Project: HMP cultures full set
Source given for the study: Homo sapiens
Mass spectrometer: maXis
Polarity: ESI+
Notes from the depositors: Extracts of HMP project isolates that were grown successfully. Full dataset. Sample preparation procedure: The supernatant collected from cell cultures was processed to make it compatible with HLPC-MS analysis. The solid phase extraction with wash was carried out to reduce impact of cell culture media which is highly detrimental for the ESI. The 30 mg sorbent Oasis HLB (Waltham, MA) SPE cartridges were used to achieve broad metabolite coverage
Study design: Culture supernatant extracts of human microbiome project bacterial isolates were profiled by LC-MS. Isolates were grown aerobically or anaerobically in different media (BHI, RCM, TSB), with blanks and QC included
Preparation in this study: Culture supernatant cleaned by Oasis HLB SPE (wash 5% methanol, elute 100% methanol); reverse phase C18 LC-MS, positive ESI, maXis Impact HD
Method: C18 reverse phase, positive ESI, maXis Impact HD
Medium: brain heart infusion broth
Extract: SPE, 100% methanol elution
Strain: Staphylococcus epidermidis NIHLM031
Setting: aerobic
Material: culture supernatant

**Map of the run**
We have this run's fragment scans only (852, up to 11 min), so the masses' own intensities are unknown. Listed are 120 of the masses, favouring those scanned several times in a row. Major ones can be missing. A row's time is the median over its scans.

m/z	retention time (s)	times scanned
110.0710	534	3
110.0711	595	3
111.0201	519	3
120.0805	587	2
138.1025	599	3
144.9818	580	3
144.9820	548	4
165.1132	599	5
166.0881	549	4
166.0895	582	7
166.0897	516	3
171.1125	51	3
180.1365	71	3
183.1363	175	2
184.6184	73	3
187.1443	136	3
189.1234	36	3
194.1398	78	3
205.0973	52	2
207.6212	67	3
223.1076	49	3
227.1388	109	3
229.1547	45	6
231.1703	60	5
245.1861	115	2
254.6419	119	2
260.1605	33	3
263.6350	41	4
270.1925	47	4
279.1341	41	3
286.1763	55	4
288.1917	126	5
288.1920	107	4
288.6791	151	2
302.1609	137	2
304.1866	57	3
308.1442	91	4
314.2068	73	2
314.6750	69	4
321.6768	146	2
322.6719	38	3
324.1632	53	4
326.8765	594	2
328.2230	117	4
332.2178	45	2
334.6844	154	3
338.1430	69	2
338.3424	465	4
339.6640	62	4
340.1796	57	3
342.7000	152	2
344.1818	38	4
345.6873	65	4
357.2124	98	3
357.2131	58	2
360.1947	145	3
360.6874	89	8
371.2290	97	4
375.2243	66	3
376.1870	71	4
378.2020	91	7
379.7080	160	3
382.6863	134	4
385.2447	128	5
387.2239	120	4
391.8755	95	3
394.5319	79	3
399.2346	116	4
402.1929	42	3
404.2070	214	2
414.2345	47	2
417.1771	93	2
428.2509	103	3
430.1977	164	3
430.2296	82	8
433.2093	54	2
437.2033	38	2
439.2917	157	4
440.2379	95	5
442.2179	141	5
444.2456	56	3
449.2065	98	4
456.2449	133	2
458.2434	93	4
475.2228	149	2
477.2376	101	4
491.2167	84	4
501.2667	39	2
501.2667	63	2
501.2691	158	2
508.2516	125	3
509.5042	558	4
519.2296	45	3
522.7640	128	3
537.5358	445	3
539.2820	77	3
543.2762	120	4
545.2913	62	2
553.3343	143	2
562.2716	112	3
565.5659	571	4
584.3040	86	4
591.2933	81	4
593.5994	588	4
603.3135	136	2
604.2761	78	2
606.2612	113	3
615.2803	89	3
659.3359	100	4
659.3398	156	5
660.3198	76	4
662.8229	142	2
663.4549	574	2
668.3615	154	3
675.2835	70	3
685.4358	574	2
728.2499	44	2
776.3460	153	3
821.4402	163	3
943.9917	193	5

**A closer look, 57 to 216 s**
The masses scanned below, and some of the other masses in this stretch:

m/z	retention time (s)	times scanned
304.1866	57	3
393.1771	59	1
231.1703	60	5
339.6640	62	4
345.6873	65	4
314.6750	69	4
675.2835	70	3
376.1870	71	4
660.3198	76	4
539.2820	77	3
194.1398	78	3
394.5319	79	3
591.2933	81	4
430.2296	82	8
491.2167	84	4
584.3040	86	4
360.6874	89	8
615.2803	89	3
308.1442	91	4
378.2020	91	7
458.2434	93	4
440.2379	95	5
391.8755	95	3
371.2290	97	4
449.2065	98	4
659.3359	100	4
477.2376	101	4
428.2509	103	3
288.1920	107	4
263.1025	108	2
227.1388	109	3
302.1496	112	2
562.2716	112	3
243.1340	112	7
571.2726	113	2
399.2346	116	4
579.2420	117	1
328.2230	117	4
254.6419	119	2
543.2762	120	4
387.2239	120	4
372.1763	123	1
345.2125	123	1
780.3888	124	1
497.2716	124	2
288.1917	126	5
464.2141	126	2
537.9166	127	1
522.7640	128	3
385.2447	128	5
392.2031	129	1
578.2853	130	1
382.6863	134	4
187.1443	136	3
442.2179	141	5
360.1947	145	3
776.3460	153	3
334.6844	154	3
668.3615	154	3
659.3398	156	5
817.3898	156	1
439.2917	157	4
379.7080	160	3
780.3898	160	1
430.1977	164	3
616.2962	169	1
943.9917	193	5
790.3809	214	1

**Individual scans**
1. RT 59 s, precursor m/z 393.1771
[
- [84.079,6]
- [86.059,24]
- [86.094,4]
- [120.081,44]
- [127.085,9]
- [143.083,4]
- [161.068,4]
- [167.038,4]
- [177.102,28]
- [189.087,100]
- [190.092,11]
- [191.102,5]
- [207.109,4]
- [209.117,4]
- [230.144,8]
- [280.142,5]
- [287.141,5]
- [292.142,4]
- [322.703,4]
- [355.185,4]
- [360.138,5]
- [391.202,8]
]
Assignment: Likely formula C18H24N4O6 ([M+H]+, ion C18H25N4O6+). (p = 0.78).
Peak formulas, by exact mass:
  86.059 C4H8NO+
  120.081 C8H10N+
  177.102 C10H13N2O+
  189.087 C7H13N2O4+
  191.102 C7H15N2O4+
  280.142 C17H18N3O+

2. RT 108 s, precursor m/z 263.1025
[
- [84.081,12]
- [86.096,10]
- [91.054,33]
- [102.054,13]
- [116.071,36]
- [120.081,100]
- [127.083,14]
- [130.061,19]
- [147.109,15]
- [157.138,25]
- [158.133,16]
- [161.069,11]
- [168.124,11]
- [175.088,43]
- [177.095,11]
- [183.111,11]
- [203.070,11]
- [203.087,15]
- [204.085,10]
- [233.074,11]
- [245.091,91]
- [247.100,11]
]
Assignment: Likely formula C13H14N2O4 ([M+H]+, ion C13H15N2O4+). (p = 0.84).
Candidates, with the chance of each:
  O=C(O)CC1NC(=O)C(Cc2ccccc2)NC1=O as [M+H]+: 0.15
  Asp-Phe, NC(CC(=O)O)C(=O)NC(Cc1ccccc1)C(=O)O as [M+H-H2O]+: 0.04
  other: 0.81
Peak formulas, by exact mass:
  84.081 C5H10N+
  91.054 C7H7+
  102.054 C4H8NO2+
  116.071 C5H10NO2+
  120.081 C8H10N+
  203.070 C12H11O3+ (loss of CH4N2O)
  245.091 C13H13N2O3+ (loss of H2O)

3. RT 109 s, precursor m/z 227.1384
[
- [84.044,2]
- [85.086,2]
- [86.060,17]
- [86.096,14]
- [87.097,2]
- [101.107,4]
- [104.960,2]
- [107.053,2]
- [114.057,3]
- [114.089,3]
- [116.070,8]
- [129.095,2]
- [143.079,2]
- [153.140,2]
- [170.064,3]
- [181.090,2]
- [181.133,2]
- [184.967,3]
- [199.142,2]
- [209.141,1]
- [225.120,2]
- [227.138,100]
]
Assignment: Likely formula C11H18N2O3 ([M+H]+, ion C11H19N2O3+). (p = 0.79). Likely class: Carboxylic acids and derivatives.
Candidates for C11H18N2O3 [M+H]+, with the chance of each:
  cyclo(L-Leu-L-4-Hyp), CC(C)CC1NC(=O)C2CC(O)CN2C1=O: 0.21
  cyclo(2-Hydroxy-Pro-Leu), CC(C)CC1NC(=O)C2(O)CCCN2C1=O: 0.04
  other: 0.75
Peak formulas, by exact mass:
  84.044 C4H6NO+
  86.060 C4H8NO+
  86.096 C5H12N+
  101.107 C5H13N2+
  116.070 C5H10NO2+
  181.133 C10H17N2O+ (loss of CH2O2)
  227.138 C11H19N2O3+ (precursor)

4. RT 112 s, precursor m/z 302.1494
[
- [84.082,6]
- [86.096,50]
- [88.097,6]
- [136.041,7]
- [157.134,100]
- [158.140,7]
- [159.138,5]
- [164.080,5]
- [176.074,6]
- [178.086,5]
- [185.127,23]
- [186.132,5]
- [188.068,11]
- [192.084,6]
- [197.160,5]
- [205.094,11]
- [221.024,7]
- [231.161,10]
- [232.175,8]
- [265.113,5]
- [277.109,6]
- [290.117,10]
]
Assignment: Ion formula probably C16H20N3O3+. This scan alone may not settle the call.

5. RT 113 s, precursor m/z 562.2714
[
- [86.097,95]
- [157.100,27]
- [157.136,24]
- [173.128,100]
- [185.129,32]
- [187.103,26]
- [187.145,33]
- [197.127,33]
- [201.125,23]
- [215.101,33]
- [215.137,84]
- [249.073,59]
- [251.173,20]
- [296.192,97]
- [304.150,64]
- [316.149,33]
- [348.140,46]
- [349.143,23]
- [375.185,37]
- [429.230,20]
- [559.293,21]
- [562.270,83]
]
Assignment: Likely formula C23H39N5O11 ([M+H]+, ion C23H40N5O11+). (p = 0.87). Likely class: Carboxylic acids and derivatives.
Peak formulas, by exact mass:
  86.097 C5H12N+
  173.128 C8H17N2O2+
  185.129 C9H17N2O2+
  201.125 C12H15N3+•
  249.073 C8H13N2O7+
  296.192 C10H26N5O5+
  304.150 C12H22N3O6+
  316.149 C13H22N3O6+
  348.140 C13H22N3O8+
  429.230 C18H37O11+
  562.270 C23H40N5O11+ (precursor)

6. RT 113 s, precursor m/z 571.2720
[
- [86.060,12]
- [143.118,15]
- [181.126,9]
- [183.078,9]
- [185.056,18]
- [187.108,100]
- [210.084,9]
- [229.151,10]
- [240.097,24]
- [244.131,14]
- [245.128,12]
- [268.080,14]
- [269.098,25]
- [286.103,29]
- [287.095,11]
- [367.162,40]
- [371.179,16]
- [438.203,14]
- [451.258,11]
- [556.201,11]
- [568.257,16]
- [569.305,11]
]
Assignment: Likely formula C24H38N6O10 ([M+H]+, ion C24H39N6O10+). This scan alone may not settle the call. (p = 0.78).
Peak formulas, by exact mass:
  86.060 C4H8NO+
  143.118 C7H15N2O+
  187.108 C8H15N2O3+
  240.097 C10H14N3O4+
  245.128 C14H17N2O2+
  286.103 C11H16N3O6+
  451.258 C22H35N4O6+

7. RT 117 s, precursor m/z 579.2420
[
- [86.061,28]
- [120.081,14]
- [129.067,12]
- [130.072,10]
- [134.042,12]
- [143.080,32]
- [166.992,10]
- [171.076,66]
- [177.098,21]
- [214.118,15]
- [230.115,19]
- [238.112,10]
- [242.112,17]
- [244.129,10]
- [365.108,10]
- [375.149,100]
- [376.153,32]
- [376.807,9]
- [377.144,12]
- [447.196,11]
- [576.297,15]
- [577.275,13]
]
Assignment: Likely formula C25H34N6O10 ([M+H]+, ion C25H35N6O10+). (p = 0.89). Likely class: Carboxylic acids and derivatives. This scan alone may not settle the call.
Candidates for C25H34N6O10 [M+H]+, with the chance of each:
  CC(NC(=O)CNC(=O)C1CC(O)CN1C(=O)C(Cc1ccccc1)NC(=O)CN)C(=O)NC(CC(=O)O)C(=O)O (in silico): 0.17
  other: 0.83
Peak formulas, by exact mass:
  120.081 C8H10N+
  129.067 C5H9N2O2+
  143.080 C6H11N2O2+
  166.992 C2H3N2O7+
  171.076 C7H11N2O3+
  177.098 C5H13N4O3+
  214.118 C9H16N3O3+
  242.112 C10H16N3O4+
  244.129 C10H18N3O4+
  365.108 C15H17N4O7+

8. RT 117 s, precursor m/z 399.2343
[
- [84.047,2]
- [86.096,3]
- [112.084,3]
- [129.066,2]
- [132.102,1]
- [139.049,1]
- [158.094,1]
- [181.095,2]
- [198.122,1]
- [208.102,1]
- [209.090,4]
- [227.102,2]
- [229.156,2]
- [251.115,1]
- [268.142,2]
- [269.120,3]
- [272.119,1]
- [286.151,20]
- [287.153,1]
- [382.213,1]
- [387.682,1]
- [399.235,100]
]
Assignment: Likely formula C17H30N6O5 ([M+H]+, ion C17H31N6O5+). This scan alone may not settle the call. (p = 0.72).
Peak formulas, by exact mass:
  86.096 C5H12N+
  129.066 C5H9N2O2+
  132.102 C6H14NO2+
  227.102 C10H15N2O4+
  229.156 C11H21N2O3+
  286.151 C11H20N5O4+
  399.235 C17H31N6O5+ (precursor)

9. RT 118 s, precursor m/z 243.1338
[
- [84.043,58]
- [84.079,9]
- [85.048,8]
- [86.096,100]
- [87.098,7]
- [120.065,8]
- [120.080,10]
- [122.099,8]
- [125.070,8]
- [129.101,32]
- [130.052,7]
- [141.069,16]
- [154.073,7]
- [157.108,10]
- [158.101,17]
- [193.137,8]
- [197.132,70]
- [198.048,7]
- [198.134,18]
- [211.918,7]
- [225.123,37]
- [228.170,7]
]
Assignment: Likely formula C11H18N2O4 ([M+H]+, ion C11H19N2O4+). (p = 0.75). Likely class: Carboxylic acids and derivatives. This scan alone may not settle the call.
Candidates for C11H18N2O4 [M+H]+, with the chance of each:
  Pyroglutamylleucine, CC(C)CC(NC(=O)C1CCC(=O)N1)C(=O)O: 0.17
  PyroglutamylIsoleucine, CCC(C)C(NC(=O)C1CCC(=O)N1)C(=O)O: 0.06
  2-[(5-oxopyrrolidine-2-carbonyl)amino]hexanoic acid, CCCCC(NC(=O)C1CCC(=O)N1)C(=O)O: 0.04
  other: 0.73
Peak formulas, by exact mass:
  86.096 C5H12N+
  120.065 C4H10NO3+
  120.080 C8H10N+
  125.070 C6H9N2O+
  129.101 C6H13N2O+
  225.123 C11H17N2O3+ (loss of H2O)

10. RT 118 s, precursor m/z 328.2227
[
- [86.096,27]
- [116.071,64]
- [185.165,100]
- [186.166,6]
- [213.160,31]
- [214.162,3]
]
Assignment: Likely formula C16H29N3O4 ([M+H]+, ion C16H30N3O4+). (p = 0.98). Likely class: Carboxylic acids and derivatives.
Candidates for C16H29N3O4 [M+H]+, with the chance of each:
  Val-Leu-Pro, CC(C)CC(NC(=O)C(N)C(C)C)C(=O)N1CCCC1C(=O)O: 0.29
  Val-Ile-Pro, CCC(C)C(NC(=O)C(N)C(C)C)C(=O)N1CCCC1C(=O)O: 0.14
  Ile-Val-Pro, CCC(C)C(N)C(=O)NC(C(=O)N1CCCC1C(=O)O)C(C)C: 0.06
  Leu-Val-Pro, CC(C)CC(N)C(=O)NC(C(=O)N1CCCC1C(=O)O)C(C)C: 0.05
  other: 0.46
Peak formulas, by exact mass:
  86.096 C5H12N+
  116.071 C5H10NO2+
  185.165 C10H21N2O+
  213.160 C11H21N2O2+

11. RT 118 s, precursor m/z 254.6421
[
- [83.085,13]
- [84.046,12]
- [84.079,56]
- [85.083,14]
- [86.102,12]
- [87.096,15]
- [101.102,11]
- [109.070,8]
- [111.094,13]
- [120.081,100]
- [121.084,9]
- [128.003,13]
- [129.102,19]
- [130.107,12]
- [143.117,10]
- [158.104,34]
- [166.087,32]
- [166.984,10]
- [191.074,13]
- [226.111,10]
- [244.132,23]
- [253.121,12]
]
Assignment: No confident formula. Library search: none.

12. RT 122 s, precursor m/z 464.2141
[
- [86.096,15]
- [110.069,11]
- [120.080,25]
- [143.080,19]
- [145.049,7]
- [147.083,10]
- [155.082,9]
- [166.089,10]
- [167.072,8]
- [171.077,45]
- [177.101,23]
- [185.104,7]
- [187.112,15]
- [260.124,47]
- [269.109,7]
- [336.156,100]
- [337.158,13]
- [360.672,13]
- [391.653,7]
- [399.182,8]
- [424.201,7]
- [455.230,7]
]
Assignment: Ion formula probably C21H30N5O7+. (p = 0.53).
Peak formulas, by exact mass:
  86.096 C5H12N+
  120.080 C8H10N+
  145.049 C6H9O4+
  155.082 C7H11N2O2+
  171.077 C7H11N2O3+
  177.101 C10H13N2O+
  185.104 C7H13N4O2+
  187.112 C13H15O+
  260.124 C10H18N3O5+
  269.109 C7H17N4O7+
  336.156 C16H22N3O5+

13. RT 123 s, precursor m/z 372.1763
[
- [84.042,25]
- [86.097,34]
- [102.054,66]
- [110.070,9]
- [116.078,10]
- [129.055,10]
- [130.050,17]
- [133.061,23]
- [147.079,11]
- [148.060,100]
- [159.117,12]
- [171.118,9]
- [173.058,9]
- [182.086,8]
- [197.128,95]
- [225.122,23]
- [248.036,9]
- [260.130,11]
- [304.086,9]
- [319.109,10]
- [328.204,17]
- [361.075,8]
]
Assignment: Likely formula C16H25N3O7 ([M+H]+, ion C16H26N3O7+). (p = 0.79).
Peak formulas, by exact mass:
  86.097 C5H12N+
  102.054 C4H8NO2+
  110.070 C5H8N3+
  129.055 C6H9O3+
  130.050 C5H8NO3+
  133.061 C4H9N2O3+
  148.060 C5H10NO4+
  159.117 C12H15+
  171.118 C13H15+
  197.128 C10H17N2O2+
  225.122 C11H17N2O3+

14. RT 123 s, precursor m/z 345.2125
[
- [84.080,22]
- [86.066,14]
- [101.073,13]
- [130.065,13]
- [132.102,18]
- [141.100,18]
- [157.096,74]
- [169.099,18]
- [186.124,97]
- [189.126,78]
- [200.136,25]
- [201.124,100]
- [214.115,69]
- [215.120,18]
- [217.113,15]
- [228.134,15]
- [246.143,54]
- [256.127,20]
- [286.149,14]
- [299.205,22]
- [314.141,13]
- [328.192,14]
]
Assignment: Ion formula probably C15H29N4O5+. (p = 0.57).
Candidates for C15H28N4O5 [M+H]+, with the chance of each:
  Val-Asn-Leu, CC(C)CC(NC(=O)C(CC(N)=O)NC(=O)C(N)C(C)C)C(=O)O: 0.07
  CCC(C)C(NC(=O)CNC(=O)CNC(=O)C(N)C(C)C)C(=O)O (in silico): 0.04
  CC(C)CC(NC(=O)CNC(=O)CNC(=O)C(N)C(C)C)C(=O)O (in silico): 0.03
  other: 0.86
Peak formulas, by exact mass:
  84.080 C5H10N+
  130.065 C9H8N+
  132.102 C6H14NO2+
  157.096 C7H13N2O2+
  186.124 C8H16N3O2+
  189.126 C13H17O+
  201.124 C9H17N2O3+
  228.134 C10H18N3O3+
  246.143 C10H20N3O4+ (loss of C5H9NO)
  256.127 C11H18N3O4+ (loss of C4H11NO)
  299.205 C14H27N4O3+ (loss of CH2O2)

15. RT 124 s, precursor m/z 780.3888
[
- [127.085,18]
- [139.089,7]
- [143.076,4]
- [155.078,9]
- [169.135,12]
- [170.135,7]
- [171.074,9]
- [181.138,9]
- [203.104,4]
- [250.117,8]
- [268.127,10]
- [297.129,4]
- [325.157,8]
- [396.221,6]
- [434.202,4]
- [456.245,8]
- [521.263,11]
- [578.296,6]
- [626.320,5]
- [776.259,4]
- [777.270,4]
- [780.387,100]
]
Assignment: Likely formula C34H53N9O12 ([M+H]+, ion C34H54N9O12+). (p = 0.87). Likely class: Polypeptides. This scan alone may not settle the call.
Peak formulas, by exact mass:
  203.104 C9H11N6+
  780.387 C34H54N9O12+ (precursor)

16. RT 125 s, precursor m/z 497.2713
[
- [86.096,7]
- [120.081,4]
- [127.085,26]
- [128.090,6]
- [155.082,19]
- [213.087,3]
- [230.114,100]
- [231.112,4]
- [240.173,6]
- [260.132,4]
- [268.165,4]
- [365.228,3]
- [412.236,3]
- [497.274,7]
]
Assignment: [M+H]+ of C22H36N6O7; a weak lead is CCC(C)C(NC(=O)C1CCCN1C(=O)CN)C(=O)N1CCCC1C(=O)NC(CC(N)=O)C(=O)O or something close to it. (p = 0.52). Likely class: Polypeptides.
Peak formulas, by exact mass:
  86.096 C5H12N+
  155.082 C7H11N2O2+
  230.114 C9H16N3O4+
  240.173 C17H22N+
  268.165 C13H22N3O3+
  497.274 C22H37N6O7+ (precursor)

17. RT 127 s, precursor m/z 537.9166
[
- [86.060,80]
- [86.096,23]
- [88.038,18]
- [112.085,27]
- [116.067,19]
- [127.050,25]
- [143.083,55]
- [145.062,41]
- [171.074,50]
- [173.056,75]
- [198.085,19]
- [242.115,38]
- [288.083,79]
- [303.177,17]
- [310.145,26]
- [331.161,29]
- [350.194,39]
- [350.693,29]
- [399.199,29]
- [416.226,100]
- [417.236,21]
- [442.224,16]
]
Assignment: Fragments with one fitting formula: 88.038 C3H6NO2+, 86.096 C5H12N+, 86.060 C4H8NO+. No confident formula. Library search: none.

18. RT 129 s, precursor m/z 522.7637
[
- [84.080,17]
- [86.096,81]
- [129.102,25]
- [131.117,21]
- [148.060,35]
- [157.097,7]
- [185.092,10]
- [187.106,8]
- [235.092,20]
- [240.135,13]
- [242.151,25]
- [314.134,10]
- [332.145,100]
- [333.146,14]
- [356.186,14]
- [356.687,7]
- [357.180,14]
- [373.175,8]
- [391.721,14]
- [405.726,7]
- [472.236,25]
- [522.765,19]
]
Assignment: Fragments with one fitting formula: 86.096 C5H12N+, 84.080 C5H10N+. No confident formula. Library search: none.

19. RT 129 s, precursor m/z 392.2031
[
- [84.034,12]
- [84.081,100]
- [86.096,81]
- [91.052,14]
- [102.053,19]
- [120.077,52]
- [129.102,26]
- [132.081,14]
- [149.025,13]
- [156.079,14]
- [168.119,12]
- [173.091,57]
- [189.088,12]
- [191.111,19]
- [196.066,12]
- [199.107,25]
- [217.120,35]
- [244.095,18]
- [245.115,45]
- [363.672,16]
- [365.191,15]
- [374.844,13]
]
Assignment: Losses from the precursor: HCN to 365.191. Fragments with one fitting formula: 132.081 C9H10N+, 86.096 C5H12N+, 84.081 C5H10N+. No confident formula. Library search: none.

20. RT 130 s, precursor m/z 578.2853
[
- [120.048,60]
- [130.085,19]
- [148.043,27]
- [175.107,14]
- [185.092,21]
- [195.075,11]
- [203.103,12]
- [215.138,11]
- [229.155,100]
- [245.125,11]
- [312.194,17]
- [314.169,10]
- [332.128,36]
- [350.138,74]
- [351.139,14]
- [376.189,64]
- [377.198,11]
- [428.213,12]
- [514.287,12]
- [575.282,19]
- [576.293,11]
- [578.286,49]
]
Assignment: Likely formula C24H43N5O9S ([M+H]+, ion C24H44N5O9S+). (p = 0.82).
Candidates for C24H43N5O9S [M+H]+, with the chance of each:
  CC(C)CC(NC(=O)C1CCCN1C(=O)C(CCS(C)=O)NC(=O)C(NC(=O)C(N)C(C)O)C(C)O)C(=O)O (in silico): 0.07
  CCC(C)C(NC(=O)C1CCCN1C(=O)C(CCS(C)=O)NC(=O)C(NC(=O)C(N)C(C)O)C(C)O)C(=O)O (in silico): 0.03
  other: 0.90
Peak formulas, by exact mass:
  120.048 C4H10NOS+
  130.085 C6H12NO2+
  148.043 C5H10NO2S+
  175.107 C7H15N2O3+
  185.092 C8H13N2O3+
  203.103 C8H15N2O4+
  215.138 C10H19N2O3+
  229.155 C11H21N2O3+
  245.125 C9H17N4O4+
  332.128 C13H22N3O5S+
  350.138 C13H24N3O6S+
  376.189 C16H30N3O5S+
  578.286 C24H44N5O9S+ (precursor)

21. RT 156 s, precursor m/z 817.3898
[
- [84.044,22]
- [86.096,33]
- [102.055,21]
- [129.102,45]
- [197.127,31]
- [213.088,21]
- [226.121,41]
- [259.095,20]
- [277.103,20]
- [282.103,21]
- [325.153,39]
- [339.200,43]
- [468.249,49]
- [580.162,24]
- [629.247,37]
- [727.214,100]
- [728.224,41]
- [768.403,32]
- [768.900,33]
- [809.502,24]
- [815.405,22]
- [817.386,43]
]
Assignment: Fragments with one fitting formula: 102.055 C4H8NO2+, 86.096 C5H12N+, 84.044 C4H6NO+. No confident formula. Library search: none.

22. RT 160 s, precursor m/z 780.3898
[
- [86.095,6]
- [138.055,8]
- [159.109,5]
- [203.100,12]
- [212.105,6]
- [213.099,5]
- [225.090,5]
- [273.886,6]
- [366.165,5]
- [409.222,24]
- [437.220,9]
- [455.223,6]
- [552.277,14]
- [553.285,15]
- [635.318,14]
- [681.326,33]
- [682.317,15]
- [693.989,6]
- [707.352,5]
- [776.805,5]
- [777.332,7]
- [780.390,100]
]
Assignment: Likely formula C37H55N7O10 ([M+Na]+, ion C37H55N7NaO10+). (p = 0.82). Likely class: Carboxylic acids and derivatives. This ion alone may not settle the call.
Peak formulas, by exact mass:
  138.055 C7H8NO2+
  203.100 C6H16N2NaO4+
  212.105 C12H15NNaO+
  780.390 C37H55N7NaO10+ (precursor)

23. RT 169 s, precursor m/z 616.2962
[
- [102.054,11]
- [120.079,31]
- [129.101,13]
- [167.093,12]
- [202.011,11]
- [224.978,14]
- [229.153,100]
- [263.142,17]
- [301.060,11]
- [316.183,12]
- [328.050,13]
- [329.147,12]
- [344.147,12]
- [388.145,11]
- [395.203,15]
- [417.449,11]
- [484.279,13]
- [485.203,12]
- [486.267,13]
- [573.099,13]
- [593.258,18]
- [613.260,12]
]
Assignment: Ion formula probably C30H42N5O9+. (p = 0.54).
Peak formulas, by exact mass:
  167.093 C7H11N4O+
  229.153 C11H21N2O3+
  263.142 C19H19O+
  316.183 C9H26N5O7+
  388.145 C14H22N5O8+

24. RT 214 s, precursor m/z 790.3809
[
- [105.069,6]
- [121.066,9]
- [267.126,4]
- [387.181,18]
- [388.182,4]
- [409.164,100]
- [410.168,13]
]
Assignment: Ion formula probably C44H56NO12+. This ion alone may not settle the call. (p = 0.63).
Peak formulas, by exact mass:
  105.069 C8H9+
  387.181 C22H27O6+
  409.164 C24H25O6+

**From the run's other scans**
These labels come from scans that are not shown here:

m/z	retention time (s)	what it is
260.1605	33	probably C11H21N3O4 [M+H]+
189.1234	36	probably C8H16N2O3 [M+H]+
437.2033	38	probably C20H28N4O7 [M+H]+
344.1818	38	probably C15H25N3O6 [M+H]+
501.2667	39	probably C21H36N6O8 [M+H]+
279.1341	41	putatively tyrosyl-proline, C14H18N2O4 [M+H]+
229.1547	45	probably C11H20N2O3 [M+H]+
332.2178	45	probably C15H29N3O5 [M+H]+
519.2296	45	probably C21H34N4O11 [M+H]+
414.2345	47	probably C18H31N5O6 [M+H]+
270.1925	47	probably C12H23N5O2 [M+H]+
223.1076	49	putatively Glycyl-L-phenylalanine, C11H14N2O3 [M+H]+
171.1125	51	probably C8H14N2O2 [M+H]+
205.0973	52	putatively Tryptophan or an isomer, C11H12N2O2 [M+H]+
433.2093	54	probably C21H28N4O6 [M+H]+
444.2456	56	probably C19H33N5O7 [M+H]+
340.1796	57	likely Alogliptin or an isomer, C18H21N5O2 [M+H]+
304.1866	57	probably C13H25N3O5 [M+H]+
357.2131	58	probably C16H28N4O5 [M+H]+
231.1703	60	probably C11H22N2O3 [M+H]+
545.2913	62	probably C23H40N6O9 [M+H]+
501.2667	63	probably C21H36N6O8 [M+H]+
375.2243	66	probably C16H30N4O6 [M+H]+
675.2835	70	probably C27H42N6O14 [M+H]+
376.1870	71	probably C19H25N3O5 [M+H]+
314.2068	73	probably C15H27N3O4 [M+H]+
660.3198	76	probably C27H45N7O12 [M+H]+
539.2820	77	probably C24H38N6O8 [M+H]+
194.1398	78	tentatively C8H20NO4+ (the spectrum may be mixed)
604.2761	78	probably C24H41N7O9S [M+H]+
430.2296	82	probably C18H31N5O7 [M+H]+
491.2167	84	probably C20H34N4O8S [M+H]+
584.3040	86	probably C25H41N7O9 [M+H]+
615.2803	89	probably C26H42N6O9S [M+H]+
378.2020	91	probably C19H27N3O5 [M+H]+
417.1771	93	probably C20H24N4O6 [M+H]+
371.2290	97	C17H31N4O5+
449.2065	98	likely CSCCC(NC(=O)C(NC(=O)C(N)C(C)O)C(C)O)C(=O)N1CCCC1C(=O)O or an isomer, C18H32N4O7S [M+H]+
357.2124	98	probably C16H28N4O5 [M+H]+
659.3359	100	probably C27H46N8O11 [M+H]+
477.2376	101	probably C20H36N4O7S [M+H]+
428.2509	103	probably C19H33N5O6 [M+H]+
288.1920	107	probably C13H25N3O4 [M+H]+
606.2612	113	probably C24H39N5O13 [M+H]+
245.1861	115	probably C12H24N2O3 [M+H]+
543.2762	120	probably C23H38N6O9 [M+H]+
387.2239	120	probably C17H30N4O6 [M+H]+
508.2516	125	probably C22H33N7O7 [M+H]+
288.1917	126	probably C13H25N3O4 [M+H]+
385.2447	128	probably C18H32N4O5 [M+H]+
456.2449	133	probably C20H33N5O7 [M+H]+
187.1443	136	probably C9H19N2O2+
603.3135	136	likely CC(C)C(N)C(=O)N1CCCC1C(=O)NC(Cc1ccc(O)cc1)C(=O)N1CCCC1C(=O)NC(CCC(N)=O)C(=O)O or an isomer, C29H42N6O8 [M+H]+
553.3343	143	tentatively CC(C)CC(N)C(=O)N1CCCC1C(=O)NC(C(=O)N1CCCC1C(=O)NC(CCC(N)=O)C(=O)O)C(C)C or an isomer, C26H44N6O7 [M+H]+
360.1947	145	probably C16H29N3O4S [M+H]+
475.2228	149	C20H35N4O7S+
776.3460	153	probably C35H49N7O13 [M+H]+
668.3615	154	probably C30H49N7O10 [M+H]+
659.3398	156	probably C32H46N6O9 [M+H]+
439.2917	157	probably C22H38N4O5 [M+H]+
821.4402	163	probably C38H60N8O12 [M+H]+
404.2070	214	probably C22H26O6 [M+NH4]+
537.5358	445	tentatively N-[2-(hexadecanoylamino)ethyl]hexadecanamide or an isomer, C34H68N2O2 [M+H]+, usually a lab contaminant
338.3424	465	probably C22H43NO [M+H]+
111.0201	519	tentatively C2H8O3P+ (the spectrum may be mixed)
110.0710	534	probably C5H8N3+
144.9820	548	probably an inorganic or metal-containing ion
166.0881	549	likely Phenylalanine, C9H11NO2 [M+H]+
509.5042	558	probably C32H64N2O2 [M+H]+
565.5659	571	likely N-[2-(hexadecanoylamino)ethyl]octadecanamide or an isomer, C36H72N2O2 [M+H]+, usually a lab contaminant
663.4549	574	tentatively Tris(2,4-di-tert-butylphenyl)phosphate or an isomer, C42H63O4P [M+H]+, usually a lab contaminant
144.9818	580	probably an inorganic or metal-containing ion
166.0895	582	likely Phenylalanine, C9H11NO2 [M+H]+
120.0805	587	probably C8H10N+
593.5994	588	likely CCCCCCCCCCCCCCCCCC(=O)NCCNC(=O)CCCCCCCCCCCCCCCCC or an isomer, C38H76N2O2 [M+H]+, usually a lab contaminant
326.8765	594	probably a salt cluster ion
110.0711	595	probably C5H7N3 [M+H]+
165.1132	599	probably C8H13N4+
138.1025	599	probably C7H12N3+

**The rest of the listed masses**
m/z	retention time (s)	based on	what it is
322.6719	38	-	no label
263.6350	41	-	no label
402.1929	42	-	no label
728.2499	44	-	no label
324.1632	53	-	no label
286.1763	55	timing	probably [M+H-H2O]+ of the molecule that gives 304.1866 (C13H25N3O5)
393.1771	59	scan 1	probably C18H24N4O6 [M+H]+
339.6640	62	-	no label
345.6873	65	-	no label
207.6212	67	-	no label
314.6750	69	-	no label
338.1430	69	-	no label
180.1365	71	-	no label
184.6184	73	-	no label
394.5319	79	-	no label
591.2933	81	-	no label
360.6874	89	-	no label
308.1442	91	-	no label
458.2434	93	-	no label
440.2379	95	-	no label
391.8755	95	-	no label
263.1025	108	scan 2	probably C13H14N2O4 [M+H]+
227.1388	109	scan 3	probably C11H18N2O3 [M+H]+
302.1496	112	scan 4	tentatively C16H20N3O3+
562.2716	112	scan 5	probably C23H39N5O11 [M+H]+
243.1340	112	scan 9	probably C11H18N2O4 [M+H]+
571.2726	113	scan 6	probably C24H38N6O10 [M+H]+
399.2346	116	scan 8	probably C17H30N6O5 [M+H]+
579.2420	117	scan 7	probably C25H34N6O10 [M+H]+
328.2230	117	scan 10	probably C16H29N3O4 [M+H]+
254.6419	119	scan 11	no label
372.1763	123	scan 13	probably C16H25N3O7 [M+H]+
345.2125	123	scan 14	tentatively C15H29N4O5+
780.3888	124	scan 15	probably C34H53N9O12 [M+H]+
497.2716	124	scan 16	tentatively CCC(C)C(NC(=O)C1CCCN1C(=O)CN)C(=O)N1CCCC1C(=O)NC(CC(N)=O)C(=O)O or an isomer, C22H36N6O7 [M+H]+
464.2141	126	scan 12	tentatively C21H30N5O7+
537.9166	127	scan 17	no label
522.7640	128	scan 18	no label
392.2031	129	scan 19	no label
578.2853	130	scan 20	probably C24H43N5O9S [M+H]+
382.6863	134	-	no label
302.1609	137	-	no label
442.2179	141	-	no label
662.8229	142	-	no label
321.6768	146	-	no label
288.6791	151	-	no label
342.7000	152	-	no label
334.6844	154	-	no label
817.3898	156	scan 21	no label
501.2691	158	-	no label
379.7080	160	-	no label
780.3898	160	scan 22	probably C37H55N7O10 [M+Na]+
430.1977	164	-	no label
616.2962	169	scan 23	tentatively C30H42N5O9+
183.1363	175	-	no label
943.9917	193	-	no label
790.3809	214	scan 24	tentatively C44H56NO12+
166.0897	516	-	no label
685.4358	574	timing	probably [M+Na]+ of the molecule that gives 663.4549 (tentatively Tris(2,4-di-tert-butylphenyl)phosphate or an isomer), usually a lab contaminant

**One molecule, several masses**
- At 57 s, 2 masses probably come from one molecule, C13H25N3O5: 304.1866 [M+H]+ and 286.1763 [M+H-H2O]+.
- At 574 s, 2 masses probably come from one molecule, tentatively Tris(2,4-di-tert-butylphenyl)phosphate or an isomer (C42H63O4P), usually a lab contaminant: 663.4549 [M+H]+ and 685.4358 [M+Na]+.